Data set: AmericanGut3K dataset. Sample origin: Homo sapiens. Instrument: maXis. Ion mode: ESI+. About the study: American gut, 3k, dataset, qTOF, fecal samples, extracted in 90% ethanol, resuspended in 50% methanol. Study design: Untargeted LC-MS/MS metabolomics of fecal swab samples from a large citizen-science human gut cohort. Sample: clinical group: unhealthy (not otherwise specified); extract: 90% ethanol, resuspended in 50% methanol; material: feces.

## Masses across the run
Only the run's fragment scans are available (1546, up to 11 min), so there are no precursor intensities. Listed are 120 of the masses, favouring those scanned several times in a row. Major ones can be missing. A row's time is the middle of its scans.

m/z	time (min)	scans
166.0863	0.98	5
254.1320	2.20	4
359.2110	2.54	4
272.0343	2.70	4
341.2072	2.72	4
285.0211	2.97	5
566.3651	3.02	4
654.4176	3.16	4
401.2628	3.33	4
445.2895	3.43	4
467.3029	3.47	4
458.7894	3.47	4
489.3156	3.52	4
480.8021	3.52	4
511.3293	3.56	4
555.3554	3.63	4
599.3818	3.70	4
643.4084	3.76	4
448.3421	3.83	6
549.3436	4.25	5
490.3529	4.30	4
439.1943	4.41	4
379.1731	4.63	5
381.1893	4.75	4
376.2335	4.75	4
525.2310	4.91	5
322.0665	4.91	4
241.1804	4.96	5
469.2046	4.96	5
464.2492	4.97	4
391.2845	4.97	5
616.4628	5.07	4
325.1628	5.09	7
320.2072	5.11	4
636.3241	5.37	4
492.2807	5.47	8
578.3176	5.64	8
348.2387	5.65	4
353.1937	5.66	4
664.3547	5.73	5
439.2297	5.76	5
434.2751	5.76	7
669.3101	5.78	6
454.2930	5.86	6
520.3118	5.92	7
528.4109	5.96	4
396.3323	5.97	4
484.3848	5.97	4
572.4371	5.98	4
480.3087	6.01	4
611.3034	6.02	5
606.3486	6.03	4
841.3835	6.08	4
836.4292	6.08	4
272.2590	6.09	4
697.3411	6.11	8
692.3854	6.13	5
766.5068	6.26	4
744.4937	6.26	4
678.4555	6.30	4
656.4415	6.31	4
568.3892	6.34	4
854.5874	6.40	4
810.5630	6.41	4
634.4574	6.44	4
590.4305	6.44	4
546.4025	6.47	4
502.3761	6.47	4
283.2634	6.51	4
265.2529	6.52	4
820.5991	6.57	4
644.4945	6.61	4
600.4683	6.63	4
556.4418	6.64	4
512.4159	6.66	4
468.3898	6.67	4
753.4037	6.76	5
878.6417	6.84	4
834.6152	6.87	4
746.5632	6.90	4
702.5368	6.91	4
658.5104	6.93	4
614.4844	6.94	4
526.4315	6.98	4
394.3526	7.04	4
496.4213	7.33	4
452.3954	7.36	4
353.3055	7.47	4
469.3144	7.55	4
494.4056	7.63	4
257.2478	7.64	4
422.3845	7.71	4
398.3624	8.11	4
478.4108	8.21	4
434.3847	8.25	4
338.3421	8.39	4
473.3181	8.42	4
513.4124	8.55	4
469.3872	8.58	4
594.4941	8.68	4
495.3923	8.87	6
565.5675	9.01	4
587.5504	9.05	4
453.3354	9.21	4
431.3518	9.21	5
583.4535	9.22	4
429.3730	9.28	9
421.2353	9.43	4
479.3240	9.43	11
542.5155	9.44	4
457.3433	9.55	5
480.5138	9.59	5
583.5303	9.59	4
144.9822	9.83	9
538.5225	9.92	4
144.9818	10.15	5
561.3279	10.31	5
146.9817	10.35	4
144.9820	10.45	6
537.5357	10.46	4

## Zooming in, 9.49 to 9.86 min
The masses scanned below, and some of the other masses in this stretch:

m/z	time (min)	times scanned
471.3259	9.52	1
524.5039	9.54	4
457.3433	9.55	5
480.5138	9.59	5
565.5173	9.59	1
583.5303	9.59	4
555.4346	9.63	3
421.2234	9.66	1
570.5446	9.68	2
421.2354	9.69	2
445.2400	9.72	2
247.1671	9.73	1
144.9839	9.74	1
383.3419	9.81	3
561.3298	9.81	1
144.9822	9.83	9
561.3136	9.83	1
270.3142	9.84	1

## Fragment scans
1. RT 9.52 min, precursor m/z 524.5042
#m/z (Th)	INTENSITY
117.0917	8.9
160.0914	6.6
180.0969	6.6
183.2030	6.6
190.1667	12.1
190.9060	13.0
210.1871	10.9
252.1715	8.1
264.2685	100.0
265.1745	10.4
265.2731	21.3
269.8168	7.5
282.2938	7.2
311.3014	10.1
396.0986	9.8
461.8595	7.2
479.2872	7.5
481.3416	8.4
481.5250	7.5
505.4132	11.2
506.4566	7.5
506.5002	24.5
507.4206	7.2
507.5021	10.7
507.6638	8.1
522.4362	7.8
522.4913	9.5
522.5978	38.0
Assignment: C33H66NO3+; most likely C33H65NO3 as [M+H]+. No structure assigned.

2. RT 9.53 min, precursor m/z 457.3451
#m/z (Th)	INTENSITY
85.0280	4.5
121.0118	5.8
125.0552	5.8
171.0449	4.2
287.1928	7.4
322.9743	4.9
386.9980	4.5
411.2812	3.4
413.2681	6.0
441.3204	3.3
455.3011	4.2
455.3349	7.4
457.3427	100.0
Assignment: Tentative composition C28H45N2O3+. This scan alone may not settle the call.

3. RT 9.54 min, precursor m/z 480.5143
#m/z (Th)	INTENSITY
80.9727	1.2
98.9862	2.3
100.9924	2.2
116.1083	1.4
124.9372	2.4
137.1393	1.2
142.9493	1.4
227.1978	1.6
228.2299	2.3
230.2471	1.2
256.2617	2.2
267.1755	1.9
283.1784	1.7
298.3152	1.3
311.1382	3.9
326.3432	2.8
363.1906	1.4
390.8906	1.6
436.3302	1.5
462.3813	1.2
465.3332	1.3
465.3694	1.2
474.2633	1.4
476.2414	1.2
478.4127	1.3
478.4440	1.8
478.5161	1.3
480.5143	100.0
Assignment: Tentative composition C32H66NO+.

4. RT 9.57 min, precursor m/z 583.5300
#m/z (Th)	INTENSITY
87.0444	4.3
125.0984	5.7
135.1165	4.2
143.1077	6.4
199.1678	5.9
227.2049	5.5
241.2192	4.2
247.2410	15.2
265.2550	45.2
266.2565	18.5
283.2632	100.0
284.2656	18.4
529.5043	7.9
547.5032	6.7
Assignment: C36H71O5+; most likely C36H70O5 as [M+H]+. No structure assigned. This scan alone may not settle the call.
Peak formulas, by exact mass:
  m/z 283.2632 C18H35O2+
  m/z 247.2410 C18H31+
  m/z 199.1678 C12H23O2+
  m/z 135.1165 C10H15+
  m/z 87.0444 C4H7O2+
Ranked candidates for C36H70O5 [M+H]+:
  0.08 12-(12-hydroxyoctadecanoyloxy)octadecanoic acid, CCCCCCC(O)CCCCCCCCCCC(=O)OC(CCCCCC)CCCCCCCCCCC(=O)O
  0.05 12-(7-hydroxyoctadecanoyloxy)octadecanoic acid, CCCCCCCCCCCC(O)CCCCCC(=O)OC(CCCCCC)CCCCCCCCCCC(=O)O
  0.87 other

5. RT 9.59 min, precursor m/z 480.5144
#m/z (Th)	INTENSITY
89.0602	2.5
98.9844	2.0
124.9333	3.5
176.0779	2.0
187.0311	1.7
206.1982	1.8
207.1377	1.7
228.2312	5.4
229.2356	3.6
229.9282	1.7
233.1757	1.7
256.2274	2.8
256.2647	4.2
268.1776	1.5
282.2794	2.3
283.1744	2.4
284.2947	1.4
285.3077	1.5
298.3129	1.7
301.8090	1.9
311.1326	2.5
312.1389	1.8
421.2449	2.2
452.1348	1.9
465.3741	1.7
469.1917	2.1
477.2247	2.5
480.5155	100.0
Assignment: Tentative composition C32H66NO+.

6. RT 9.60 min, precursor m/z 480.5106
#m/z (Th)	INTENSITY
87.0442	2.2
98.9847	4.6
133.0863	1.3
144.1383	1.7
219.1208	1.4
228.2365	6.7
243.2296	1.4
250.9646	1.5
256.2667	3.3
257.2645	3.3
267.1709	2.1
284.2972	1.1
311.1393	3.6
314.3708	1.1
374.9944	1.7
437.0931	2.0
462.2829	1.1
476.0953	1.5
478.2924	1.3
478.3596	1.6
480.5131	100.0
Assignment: Tentative composition C32H66NO+. This scan alone may not settle the call.

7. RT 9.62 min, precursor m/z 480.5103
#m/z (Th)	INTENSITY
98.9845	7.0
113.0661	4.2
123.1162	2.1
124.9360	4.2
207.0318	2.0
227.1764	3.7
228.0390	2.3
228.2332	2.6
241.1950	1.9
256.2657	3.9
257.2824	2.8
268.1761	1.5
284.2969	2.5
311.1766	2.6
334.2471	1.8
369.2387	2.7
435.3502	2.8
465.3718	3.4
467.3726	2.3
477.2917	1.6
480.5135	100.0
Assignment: Tentative composition C32H66NO+. This scan alone may not settle the call.

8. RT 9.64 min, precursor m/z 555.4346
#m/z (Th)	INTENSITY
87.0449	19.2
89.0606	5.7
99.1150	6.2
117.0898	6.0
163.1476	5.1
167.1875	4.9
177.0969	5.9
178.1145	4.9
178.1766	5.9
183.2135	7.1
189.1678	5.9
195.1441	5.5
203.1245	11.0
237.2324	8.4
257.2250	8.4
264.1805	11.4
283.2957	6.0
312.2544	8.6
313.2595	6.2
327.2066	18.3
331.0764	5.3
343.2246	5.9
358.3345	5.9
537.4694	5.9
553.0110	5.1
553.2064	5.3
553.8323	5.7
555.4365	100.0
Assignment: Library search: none. No formula scored well. By mass alone: 163.1476 C12H19+, 87.0449 C4H7O2+.

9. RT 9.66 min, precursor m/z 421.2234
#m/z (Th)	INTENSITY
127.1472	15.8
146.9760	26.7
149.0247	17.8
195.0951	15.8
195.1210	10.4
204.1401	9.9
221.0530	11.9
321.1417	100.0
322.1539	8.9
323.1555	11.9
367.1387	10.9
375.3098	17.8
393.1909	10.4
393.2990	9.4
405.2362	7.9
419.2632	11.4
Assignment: Tentative composition C18H38NaO7S+. The call may need more than this one scan.

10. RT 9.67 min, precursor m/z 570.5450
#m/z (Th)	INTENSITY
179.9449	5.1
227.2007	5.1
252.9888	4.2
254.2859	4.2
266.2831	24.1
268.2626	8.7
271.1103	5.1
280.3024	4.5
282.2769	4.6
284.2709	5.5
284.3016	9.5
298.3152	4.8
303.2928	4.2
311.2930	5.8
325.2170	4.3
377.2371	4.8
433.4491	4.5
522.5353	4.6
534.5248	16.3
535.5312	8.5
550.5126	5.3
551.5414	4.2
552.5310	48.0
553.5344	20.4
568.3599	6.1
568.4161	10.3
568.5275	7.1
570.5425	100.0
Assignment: Tentative composition C35H72NO4+.
Peak formulas, by exact mass:
  m/z 570.5425 C35H72NO4+ precursor
  m/z 552.5310 C35H70NO3+ (loss of H2O)
  m/z 534.5248 C35H68NO2+ (loss of 2 H2O)
  m/z 311.2930 C20H39O2+
  m/z 282.2769 C18H36NO+
  m/z 268.2626 C17H34NO+
  m/z 266.2831 C18H36N+
  m/z 227.2007 C14H27O2+

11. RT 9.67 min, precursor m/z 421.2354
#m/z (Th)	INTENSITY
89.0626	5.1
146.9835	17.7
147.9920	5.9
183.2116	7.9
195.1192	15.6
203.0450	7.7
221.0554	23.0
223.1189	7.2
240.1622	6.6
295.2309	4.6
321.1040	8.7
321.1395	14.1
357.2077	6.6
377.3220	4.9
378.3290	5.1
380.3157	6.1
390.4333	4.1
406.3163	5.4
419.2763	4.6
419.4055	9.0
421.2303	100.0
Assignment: The ion is C18H39NaO7P+. This scan alone may not settle the call.

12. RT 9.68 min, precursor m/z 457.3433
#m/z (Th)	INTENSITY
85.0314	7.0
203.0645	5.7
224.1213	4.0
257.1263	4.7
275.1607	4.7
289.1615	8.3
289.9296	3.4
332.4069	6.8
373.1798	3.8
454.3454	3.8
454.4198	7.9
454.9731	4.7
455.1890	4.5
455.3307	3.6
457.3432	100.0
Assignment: Tentative composition C28H45N2O3+. This scan alone may not settle the call.

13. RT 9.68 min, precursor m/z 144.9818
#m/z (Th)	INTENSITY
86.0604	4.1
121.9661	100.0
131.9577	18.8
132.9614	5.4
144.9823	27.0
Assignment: Tentative composition C2H7ClO3P+. This scan alone may not settle the call. Some main peaks are unassigned, so the spectrum may be mixed.

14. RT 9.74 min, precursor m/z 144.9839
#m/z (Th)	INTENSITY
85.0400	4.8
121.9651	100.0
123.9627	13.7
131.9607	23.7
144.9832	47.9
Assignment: Tentative composition C5H2N2NaS+. This scan alone may not settle the call. Some main peaks are unassigned, so the spectrum may be mixed.

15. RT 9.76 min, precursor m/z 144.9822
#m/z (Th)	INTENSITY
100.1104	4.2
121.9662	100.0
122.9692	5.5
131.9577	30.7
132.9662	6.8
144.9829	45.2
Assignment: Tentative composition C2H7ClO3P+. This scan alone may not settle the call. Some main peaks are unassigned, so the spectrum may be mixed.

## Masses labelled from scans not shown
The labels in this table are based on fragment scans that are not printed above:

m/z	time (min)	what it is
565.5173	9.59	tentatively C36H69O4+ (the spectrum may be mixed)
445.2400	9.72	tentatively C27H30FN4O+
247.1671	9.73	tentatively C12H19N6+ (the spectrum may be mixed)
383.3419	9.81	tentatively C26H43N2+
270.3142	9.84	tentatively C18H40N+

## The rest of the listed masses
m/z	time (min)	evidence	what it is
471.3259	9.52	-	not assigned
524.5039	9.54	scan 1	probably C33H65NO3 [M+H]+
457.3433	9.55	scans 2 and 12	tentatively C28H45N2O3+
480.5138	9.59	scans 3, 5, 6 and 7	tentatively C32H66NO+
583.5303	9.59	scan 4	probably C36H70O5 [M+H]+
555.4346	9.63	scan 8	not assigned
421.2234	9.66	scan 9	tentatively C18H38NaO7S+
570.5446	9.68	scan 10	tentatively C35H72NO4+
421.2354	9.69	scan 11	probably C18H39NaO7P+
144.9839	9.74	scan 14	tentatively C5H2N2NaS+ (the spectrum may be mixed)
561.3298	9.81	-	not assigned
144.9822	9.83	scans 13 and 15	tentatively C2H7ClO3P+ (the spectrum may be mixed)
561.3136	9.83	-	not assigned